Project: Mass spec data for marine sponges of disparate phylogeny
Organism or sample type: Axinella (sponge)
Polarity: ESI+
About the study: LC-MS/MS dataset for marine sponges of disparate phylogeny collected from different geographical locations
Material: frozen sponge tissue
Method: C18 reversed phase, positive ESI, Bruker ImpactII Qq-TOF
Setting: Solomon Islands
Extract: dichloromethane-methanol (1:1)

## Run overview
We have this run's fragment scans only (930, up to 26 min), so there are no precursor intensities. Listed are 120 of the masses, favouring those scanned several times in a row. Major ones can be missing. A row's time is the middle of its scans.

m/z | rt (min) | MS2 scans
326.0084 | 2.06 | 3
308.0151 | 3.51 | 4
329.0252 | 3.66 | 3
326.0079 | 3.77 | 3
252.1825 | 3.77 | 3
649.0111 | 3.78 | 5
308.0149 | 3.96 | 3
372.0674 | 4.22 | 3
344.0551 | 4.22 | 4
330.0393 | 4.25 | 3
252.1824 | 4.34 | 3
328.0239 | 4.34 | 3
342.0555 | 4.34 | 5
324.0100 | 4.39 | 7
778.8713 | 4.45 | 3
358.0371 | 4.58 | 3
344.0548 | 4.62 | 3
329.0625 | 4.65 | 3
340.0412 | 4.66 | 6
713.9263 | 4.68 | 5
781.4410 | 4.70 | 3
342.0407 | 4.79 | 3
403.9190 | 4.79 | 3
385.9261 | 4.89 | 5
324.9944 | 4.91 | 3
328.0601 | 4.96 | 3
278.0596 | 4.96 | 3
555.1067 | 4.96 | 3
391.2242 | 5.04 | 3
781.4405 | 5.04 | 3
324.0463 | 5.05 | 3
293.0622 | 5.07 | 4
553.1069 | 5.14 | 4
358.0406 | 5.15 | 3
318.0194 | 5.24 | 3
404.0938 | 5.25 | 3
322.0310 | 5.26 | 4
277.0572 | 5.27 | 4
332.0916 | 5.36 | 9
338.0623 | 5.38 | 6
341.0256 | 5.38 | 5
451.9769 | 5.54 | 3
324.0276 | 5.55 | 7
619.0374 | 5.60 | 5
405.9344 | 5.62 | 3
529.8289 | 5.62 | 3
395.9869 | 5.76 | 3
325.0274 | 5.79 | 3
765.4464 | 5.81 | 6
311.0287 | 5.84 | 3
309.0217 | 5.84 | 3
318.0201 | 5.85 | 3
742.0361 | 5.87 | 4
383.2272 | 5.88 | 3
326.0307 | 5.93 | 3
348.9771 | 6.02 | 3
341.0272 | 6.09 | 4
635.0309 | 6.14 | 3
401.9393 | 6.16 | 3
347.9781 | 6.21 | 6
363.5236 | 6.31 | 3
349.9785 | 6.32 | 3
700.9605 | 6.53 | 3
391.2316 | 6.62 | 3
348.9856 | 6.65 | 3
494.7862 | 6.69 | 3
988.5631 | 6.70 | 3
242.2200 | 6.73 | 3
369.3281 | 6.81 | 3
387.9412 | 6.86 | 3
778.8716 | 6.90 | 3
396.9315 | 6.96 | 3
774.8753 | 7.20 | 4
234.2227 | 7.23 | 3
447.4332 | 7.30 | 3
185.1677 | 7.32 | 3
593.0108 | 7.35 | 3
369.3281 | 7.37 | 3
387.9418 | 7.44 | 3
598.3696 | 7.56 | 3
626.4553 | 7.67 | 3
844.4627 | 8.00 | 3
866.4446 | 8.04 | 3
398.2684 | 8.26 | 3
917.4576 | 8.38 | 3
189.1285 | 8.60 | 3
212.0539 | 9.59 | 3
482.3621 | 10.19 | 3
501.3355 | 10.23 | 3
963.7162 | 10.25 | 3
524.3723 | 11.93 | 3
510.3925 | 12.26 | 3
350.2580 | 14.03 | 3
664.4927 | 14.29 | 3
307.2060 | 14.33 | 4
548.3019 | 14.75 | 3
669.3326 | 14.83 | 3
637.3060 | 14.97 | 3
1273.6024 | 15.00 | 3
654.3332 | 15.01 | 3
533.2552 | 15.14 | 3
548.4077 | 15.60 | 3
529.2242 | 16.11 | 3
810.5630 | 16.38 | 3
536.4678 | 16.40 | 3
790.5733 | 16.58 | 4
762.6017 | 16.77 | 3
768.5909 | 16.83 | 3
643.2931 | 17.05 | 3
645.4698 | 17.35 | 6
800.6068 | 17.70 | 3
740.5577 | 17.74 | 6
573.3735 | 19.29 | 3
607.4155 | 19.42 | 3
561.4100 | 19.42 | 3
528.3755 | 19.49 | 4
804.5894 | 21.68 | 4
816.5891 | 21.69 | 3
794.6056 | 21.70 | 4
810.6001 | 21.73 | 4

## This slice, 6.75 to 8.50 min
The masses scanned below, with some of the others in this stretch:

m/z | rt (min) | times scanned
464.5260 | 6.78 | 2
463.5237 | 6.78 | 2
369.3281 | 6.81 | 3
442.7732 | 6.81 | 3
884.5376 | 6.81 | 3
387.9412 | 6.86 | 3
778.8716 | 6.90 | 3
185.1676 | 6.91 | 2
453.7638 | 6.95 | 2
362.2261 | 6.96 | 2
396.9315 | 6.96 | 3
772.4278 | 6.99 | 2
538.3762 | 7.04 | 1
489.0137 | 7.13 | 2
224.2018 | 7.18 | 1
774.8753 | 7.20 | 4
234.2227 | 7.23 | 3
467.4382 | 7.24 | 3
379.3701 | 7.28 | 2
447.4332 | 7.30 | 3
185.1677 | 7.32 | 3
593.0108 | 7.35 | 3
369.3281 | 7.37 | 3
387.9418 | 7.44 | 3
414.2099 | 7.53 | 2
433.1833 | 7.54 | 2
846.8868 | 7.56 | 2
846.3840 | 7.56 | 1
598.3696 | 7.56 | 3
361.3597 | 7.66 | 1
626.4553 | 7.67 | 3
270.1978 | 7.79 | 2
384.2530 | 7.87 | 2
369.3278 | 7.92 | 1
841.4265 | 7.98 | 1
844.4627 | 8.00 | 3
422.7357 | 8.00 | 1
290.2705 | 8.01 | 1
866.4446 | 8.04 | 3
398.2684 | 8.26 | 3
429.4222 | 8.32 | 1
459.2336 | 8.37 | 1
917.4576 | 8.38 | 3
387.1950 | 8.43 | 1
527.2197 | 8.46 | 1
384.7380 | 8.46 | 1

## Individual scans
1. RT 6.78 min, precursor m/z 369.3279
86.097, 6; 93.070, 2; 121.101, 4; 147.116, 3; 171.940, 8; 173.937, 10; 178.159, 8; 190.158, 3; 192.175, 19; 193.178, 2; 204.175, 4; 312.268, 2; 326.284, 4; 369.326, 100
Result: Ion C25H41N2+, likely [M+H]+ of C25H40N2; structure open. Estimated probability 0.95.
Fragment ions: 86.097 C5H12N+ | 93.070 C7H9+ | 121.101 C9H13+ | 147.116 C11H15+ | 178.159 C12H20N+ (C13H21N lost) | 192.175 C13H22N+ (C12H19N lost) | 204.175 C14H22N+ (C11H19N lost) | 312.268 C22H34N+ (C3H7N lost) | 326.284 C23H36N+ (C2H5N lost) | 369.326 C25H41N2+ precursor
Candidates for C25H40N2 [M+H]+, with the chance of each: Haliclonadiamine, C1=CC2C(CC3CCCCC32)NCCCNC2CC3CCCCC3C2C=C1, p=0.30 | 1,3-bis(1-tricyclo[5.3.1.03,9]undecanyl)imidazolidine, C1CC2CC3CC(N4CCN(C56CC7CCCC(C5)C(C7)C6)C4)(C2)CC3C1, p=0.08 | 1,4-bis(2-adamantyl)-1,4-diazepane, C1CN(C2C3CC4CC(C3)CC2C4)CCN(C2C3CC4CC(C3)CC2C4)C1, p=0.06 | not listed, p=0.56

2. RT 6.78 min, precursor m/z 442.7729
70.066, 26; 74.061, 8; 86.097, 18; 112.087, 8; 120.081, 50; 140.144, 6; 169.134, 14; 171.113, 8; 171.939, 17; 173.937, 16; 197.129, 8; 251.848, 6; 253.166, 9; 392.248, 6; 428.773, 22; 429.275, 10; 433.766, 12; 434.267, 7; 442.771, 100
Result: Small ions: 140.144 C9H18N+, 120.081 C8H10N+, 86.097 C5H12N+, 74.061 C3H8NO+, 70.066 C4H8N+. Commonly read as 120.081 (phenylalanine immonium), 86.097 (leucine or isoleucine immonium), 70.066 (proline immonium), though other structures fit. No formula scored well. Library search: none.

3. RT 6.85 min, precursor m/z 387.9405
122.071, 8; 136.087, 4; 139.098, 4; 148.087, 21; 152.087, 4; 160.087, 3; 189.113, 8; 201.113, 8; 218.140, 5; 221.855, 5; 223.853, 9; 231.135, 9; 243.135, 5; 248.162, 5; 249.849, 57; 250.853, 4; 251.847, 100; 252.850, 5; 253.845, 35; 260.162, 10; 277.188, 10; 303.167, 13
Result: Best ion formula, uncertain: C11H12Br2N5O+. Much of the strong signal is not assigned to this ion.

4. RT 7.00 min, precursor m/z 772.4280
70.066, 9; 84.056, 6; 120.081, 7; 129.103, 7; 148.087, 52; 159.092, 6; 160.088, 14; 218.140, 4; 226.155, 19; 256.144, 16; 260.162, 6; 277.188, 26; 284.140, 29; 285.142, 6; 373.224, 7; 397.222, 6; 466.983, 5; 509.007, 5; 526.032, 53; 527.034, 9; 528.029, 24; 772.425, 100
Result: Small ions: 159.092 C10H11N2+, 120.081 C8H10N+, 70.066 C4H8N+. Commonly read as 70.066 (proline immonium), though other structures fit. No formula scored well. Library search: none.

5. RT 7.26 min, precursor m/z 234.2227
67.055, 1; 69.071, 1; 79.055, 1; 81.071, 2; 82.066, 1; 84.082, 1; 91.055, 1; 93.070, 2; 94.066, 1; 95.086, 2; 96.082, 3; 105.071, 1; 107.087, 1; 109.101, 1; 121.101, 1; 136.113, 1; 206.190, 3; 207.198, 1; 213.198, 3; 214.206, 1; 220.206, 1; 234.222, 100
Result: Ion C16H28N+, likely [M+H]+ of C16H27N; structure open. Estimated probability 0.76.
Fragment ions: 67.055 C5H7+ (C11H21N lost) | 69.071 C5H9+ (C11H19N lost) | 79.055 C6H7+ (C10H21N lost) | 81.071 C6H9+ (C10H19N lost) | 82.066 C5H8N+ (C11H20 lost) | 84.082 C5H10N+ (C11H18 lost) | 91.055 C7H7+ (C9H21N lost) | 93.070 C7H9+ (C9H19N lost) | 94.066 C6H8N+ (C10H20 lost) | 95.086 C7H11+ (C9H17N lost) | 96.082 C6H10N+ (C10H18 lost) | 105.071 C8H9+ (C8H19N lost) | 107.087 C8H11+ (C8H17N lost) | 109.101 C8H13+ (C8H15N lost) | 121.101 C9H13+ (C7H15N lost) | 136.113 C9H14N+ (C7H14 lost) | 206.190 C14H24N+ (C2H4 lost) | 220.206 C15H26N+ (CH2 lost) | 234.222 C16H28N+ precursor

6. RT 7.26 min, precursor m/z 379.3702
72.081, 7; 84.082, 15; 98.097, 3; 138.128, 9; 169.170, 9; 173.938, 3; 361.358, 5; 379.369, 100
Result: Ion C24H47N2O+, likely [M+H]+ of C24H46N2O; structure open. Estimated probability 0.73.
Fragment ions: 72.081 C4H10N+ | 84.082 C5H10N+ | 98.097 C6H12N+ | 138.128 C9H16N+ | 169.170 C10H21N2+ | 361.358 C24H45N2+ (H2O lost) | 379.369 C24H47N2O+ precursor

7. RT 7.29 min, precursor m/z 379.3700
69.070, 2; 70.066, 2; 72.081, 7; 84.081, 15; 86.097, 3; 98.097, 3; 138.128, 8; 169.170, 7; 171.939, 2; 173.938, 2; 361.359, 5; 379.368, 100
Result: Ion C24H47N2O+, likely [M+H]+ of C24H46N2O; structure open. Estimated probability 0.72.
Fragment ions: 69.070 C5H9+ | 70.066 C4H8N+ | 72.081 C4H10N+ | 84.081 C5H10N+ | 86.097 C5H12N+ | 98.097 C6H12N+ | 138.128 C9H16N+ | 169.170 C10H21N2+ | 361.359 C24H45N2+ (H2O lost) | 379.368 C24H47N2O+ precursor

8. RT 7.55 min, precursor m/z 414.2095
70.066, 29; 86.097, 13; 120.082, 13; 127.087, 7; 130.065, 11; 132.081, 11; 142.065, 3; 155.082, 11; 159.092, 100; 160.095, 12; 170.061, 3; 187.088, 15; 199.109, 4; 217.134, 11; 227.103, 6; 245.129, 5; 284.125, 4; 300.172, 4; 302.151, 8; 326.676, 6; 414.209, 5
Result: Small ions: 132.081 C9H10N+, 130.065 C9H8N+, 120.082 C8H10N+, 86.097 C5H12N+, 70.066 C4H8N+. Commonly read as 70.066 (proline immonium), though other structures fit. No formula scored well. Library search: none.

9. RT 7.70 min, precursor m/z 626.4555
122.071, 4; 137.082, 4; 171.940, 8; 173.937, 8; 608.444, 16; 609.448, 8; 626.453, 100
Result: Ion C37H60N3O5+, likely [M+H]+ of C37H59N3O5; structure open. This scan alone may not settle the call. Estimated probability 0.82.
Fragment ions: 122.071 C6H8N3+ | 608.444 C37H58N3O4+ (H2O lost) | 626.453 C37H60N3O5+ precursor
Candidates for C37H59N3O5 [M+H]+, with the chance of each: CCCCCC1C=CC(CCCCCC(C(=O)O)C(O)CCC2(O)CC(CC3=CCNC(N)=C3)CC2Cc2ccc[nH]2)C(O)C1, p=0.31 | CCCCCC1C=CC(CCCCCC(C(=O)O)C(O)C2C=CC3C(Cc4ccnc(N)c4)C(CNCC)CC3(O)C2)C(O)C1, p=0.06 | not listed, p=0.63

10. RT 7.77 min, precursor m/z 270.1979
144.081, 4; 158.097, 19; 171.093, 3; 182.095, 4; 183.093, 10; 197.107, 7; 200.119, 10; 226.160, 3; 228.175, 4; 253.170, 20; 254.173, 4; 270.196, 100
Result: Ion C17H24N3+, likely [M+H]+ of C17H23N3; structure open. Estimated probability 0.93.
Fragment ions: 144.081 C10H10N+ (C7H14N2 lost) | 158.097 C11H12N+ (C6H12N2 lost) | 171.093 C11H11N2+ (C6H13N lost) | 183.093 C12H11N2+ (C5H13N lost) | 197.107 C13H13N2+ (C4H11N lost) | 200.119 C12H14N3+ (C5H10 lost) | 226.160 C16H20N+ (CH4N2 lost) | 228.175 C16H22N+ (CH2N2 lost) | 253.170 C17H21N2+ (NH3 lost) | 270.196 C17H24N3+ precursor

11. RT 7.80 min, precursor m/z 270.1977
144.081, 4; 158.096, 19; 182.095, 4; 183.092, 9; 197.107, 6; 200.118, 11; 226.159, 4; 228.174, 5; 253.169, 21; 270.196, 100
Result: Ion C17H24N3+, likely [M+H]+ of C17H23N3; structure open. Estimated probability 0.93.
Fragment ions: 144.081 C10H10N+ (C7H14N2 lost) | 158.096 C11H12N+ (C6H12N2 lost) | 182.095 C13H12N+ (C4H12N2 lost) | 183.092 C12H11N2+ (C5H13N lost) | 197.107 C13H13N2+ (C4H11N lost) | 200.118 C12H14N3+ (C5H10 lost) | 226.159 C16H20N+ (CH4N2 lost) | 228.174 C16H22N+ (CH2N2 lost) | 253.169 C17H21N2+ (NH3 lost) | 270.196 C17H24N3+ precursor

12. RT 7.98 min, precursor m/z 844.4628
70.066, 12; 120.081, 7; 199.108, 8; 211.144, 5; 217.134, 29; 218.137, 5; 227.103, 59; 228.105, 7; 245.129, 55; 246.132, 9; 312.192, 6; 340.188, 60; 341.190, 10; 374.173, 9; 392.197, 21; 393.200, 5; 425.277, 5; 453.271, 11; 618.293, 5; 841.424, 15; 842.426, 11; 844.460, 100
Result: Small ions: 120.081 C8H10N+, 70.066 C4H8N+. Commonly read as 70.066 (proline immonium), though other structures fit. No formula scored well. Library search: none.

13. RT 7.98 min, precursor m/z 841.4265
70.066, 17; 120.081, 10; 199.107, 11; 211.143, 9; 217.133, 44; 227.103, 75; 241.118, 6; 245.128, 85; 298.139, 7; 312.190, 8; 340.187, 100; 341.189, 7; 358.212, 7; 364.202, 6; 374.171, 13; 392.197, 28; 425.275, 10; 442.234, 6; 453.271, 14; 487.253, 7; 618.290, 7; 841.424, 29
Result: Small ions: 120.081 C8H10N+, 70.066 C4H8N+. Commonly read as 70.066 (proline immonium), though other structures fit. No formula scored well. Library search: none.

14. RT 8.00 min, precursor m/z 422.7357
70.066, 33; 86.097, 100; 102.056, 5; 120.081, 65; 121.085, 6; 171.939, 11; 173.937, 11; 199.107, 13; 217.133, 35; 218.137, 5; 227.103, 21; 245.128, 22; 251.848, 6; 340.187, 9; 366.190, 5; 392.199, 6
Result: Small ions: 120.081 C8H10N+, 102.056 C4H8NO2+, 86.097 C5H12N+, 70.066 C4H8N+. Commonly read as 120.081 (phenylalanine immonium), 86.097 (leucine or isoleucine immonium), 70.066 (proline immonium), though other structures fit. No formula scored well. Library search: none.

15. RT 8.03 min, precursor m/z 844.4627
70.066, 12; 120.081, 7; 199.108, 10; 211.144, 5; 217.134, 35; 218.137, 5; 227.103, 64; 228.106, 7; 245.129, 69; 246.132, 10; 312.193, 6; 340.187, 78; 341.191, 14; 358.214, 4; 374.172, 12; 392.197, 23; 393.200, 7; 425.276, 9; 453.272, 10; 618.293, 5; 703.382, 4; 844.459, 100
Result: Small ions: 120.081 C8H10N+, 70.066 C4H8N+. Commonly read as 70.066 (proline immonium), though other structures fit. No formula scored well. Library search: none.

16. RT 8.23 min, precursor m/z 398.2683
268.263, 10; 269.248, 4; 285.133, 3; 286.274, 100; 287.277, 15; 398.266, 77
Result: Ranked ion formulas (unconfirmed): C18H41NO6P+, score 0.27. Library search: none.

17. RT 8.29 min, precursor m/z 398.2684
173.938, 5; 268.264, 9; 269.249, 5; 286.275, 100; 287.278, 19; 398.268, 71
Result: Best ion formula, uncertain: C25H36NO3+. This scan alone may not settle the call. Much of the strong signal is not assigned to this ion.

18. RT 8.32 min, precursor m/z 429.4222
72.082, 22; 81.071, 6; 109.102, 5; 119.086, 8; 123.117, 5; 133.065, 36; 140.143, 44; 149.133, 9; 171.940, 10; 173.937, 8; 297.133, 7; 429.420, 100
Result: Best ion formula, uncertain: C29H53N2+. This scan alone may not settle the call. Estimated probability 0.62.
Fragment ions: 72.082 C4H10N+ | 81.071 C6H9+ | 109.102 C8H13+ | 119.086 C9H11+ | 123.117 C9H15+ | 140.143 C9H18N+ | 149.133 C11H17+ | 429.420 C29H53N2+ precursor
Candidates for C29H52N2 [M+H]+, with the chance of each: CC(C)=CCNCCCCN(CC=C(C)C)CC1C(C)=CCC2C(C)(C)CCCC12C, p=0.38 | not listed, p=0.62

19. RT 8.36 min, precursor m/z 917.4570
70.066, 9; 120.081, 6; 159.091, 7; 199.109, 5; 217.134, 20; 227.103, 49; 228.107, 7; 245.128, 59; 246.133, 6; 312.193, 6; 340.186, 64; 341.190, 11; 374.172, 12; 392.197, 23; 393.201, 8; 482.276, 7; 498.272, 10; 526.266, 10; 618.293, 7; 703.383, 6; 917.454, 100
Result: Small ions: 120.081 C8H10N+, 70.066 C4H8N+. No formula scored well. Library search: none.

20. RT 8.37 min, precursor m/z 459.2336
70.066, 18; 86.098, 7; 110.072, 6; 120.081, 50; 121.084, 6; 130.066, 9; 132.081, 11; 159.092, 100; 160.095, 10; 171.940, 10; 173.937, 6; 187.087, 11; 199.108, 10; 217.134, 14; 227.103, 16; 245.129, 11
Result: Small ions: 132.081 C9H10N+, 130.066 C9H8N+, 120.081 C8H10N+, 86.098 C5H12N+, 70.066 C4H8N+. Commonly read as 120.081 (phenylalanine immonium), 70.066 (proline immonium), though other structures fit. No formula scored well. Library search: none.

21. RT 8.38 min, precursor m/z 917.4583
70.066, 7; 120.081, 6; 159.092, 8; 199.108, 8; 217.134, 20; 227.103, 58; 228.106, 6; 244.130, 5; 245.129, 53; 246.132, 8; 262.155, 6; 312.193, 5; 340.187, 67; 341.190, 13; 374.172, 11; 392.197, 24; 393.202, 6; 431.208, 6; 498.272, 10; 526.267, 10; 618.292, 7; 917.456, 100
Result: Small ions: 159.092 C10H11N2+, 120.081 C8H10N+, 70.066 C4H8N+. No formula scored well. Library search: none.

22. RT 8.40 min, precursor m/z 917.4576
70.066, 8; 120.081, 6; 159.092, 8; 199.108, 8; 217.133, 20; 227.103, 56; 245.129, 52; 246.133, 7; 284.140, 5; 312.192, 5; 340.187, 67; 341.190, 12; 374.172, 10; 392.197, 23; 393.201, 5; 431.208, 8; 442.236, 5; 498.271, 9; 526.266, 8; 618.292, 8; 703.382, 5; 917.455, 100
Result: Small ions: 120.081 C8H10N+, 70.066 C4H8N+. No formula scored well. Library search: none.

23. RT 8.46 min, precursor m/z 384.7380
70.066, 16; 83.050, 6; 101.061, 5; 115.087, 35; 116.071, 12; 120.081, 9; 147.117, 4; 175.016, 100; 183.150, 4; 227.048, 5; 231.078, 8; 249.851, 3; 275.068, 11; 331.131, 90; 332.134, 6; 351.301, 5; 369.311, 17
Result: Small ions: 120.081 C8H10N+, 116.071 C5H10NO2+, 115.087 C5H11N2O+, 83.050 C5H7O+, 70.066 C4H8N+. Commonly read as 70.066 (proline immonium), though other structures fit. No formula scored well. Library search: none.

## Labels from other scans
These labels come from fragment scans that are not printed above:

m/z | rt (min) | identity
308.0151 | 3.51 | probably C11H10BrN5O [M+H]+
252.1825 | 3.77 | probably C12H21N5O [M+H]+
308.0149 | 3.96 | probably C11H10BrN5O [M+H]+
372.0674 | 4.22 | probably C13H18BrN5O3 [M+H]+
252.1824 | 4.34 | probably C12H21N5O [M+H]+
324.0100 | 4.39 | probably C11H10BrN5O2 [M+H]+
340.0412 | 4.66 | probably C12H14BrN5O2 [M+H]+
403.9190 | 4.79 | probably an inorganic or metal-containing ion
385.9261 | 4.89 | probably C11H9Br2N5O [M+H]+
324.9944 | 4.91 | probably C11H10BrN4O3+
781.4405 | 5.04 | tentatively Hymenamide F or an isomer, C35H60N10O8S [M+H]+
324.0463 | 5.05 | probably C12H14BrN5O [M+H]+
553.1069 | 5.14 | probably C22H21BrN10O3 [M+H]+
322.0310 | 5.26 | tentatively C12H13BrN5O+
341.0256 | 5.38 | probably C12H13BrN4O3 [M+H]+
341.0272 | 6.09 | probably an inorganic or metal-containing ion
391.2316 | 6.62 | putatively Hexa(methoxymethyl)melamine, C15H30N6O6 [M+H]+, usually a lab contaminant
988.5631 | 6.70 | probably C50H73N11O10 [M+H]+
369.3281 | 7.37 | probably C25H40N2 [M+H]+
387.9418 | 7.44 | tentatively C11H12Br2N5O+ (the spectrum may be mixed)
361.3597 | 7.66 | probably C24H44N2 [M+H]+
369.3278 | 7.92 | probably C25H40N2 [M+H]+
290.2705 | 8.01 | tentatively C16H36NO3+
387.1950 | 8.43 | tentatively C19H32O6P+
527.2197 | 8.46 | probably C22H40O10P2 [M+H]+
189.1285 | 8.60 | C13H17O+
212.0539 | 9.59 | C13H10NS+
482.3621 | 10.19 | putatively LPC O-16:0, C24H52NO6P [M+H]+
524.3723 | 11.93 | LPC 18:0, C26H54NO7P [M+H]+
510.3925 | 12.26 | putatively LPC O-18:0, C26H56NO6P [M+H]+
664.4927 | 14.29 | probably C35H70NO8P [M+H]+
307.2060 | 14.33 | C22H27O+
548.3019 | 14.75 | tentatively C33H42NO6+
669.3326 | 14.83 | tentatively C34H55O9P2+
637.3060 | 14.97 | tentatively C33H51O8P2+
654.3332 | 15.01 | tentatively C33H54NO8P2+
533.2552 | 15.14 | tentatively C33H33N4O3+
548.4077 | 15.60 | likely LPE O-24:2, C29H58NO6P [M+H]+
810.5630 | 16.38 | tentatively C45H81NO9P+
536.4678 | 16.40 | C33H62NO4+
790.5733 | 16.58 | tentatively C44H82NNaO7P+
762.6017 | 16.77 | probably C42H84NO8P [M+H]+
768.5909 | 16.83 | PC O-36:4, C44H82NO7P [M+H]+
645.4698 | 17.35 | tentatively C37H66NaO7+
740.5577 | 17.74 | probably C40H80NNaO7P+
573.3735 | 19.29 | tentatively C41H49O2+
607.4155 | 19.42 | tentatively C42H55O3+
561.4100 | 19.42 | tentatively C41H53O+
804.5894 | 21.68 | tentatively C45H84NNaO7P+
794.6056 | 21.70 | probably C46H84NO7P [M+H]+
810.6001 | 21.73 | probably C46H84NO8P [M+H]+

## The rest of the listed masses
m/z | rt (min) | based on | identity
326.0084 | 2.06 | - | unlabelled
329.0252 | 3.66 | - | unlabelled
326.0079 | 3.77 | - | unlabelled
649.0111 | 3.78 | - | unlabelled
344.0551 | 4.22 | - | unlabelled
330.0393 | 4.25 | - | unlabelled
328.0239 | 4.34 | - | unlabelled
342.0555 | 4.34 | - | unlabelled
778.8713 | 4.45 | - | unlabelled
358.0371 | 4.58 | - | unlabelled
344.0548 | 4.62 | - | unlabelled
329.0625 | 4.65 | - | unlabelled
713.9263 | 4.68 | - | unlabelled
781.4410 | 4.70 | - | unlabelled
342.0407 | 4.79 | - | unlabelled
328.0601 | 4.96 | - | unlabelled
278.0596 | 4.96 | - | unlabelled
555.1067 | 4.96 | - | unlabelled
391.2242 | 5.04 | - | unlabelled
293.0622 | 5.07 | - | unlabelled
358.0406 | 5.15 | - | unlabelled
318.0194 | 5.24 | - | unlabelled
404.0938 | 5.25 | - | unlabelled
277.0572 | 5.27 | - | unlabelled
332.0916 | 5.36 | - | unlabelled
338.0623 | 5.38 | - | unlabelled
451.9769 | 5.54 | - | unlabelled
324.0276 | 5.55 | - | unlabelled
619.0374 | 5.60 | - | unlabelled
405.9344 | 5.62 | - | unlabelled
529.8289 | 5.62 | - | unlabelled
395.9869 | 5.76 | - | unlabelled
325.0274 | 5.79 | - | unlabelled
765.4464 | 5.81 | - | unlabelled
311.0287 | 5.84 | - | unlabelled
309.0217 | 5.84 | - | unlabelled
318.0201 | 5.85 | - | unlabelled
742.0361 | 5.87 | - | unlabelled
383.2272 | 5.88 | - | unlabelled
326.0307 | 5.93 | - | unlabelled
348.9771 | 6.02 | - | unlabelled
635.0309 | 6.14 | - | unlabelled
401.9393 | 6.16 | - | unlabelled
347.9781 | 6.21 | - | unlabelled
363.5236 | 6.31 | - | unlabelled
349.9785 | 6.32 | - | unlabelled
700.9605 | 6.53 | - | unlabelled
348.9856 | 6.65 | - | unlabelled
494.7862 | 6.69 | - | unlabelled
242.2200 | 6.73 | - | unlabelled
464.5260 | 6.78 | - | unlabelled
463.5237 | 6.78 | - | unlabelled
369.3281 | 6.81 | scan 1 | probably C25H40N2 [M+H]+
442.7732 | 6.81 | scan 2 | unlabelled
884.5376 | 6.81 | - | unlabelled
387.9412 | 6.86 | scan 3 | tentatively C11H12Br2N5O+ (the spectrum may be mixed)
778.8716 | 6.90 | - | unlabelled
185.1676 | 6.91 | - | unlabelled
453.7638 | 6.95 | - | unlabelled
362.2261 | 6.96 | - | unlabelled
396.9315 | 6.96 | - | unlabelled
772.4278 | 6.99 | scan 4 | unlabelled
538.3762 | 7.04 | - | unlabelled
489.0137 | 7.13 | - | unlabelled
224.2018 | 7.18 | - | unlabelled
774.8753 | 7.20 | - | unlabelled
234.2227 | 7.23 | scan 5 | probably C16H27N [M+H]+
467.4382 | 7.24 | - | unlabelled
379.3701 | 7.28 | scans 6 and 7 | probably C24H46N2O [M+H]+
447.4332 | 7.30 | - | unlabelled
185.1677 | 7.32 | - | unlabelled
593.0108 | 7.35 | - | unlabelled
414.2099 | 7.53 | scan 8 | unlabelled
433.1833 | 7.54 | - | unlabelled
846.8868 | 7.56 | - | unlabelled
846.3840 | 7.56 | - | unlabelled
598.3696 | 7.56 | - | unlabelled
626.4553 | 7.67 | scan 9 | probably C37H59N3O5 [M+H]+
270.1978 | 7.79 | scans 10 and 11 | probably C17H23N3 [M+H]+
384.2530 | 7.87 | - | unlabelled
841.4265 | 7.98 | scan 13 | unlabelled
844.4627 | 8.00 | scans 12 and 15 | unlabelled
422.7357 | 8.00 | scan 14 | unlabelled
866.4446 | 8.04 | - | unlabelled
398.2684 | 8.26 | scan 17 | tentatively C25H36NO3+ (the spectrum may be mixed)
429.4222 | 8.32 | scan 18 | tentatively C29H53N2+
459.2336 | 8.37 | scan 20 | unlabelled
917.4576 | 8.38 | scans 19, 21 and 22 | unlabelled
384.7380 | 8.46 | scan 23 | unlabelled
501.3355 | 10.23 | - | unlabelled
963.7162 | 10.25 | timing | probably [2M+H]+ of the molecule that gives 482.3621 (putatively LPC O-16:0)
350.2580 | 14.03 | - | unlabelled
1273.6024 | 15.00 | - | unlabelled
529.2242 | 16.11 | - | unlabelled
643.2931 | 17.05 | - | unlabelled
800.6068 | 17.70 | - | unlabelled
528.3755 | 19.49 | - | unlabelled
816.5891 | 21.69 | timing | probably [M+Na]+ of the molecule that gives 794.6056 (C46H84NO7P)

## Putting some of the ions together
- At 10.19 min, 2 masses probably come from one molecule, putatively LPC O-16:0 (C24H52NO6P): 482.3621 [M+H]+ and 963.7162 [2M+H]+.
- At 21.70 min, 2 masses probably come from one molecule, C46H84NO7P: 794.6056 [M+H]+ and 816.5891 [M+Na]+.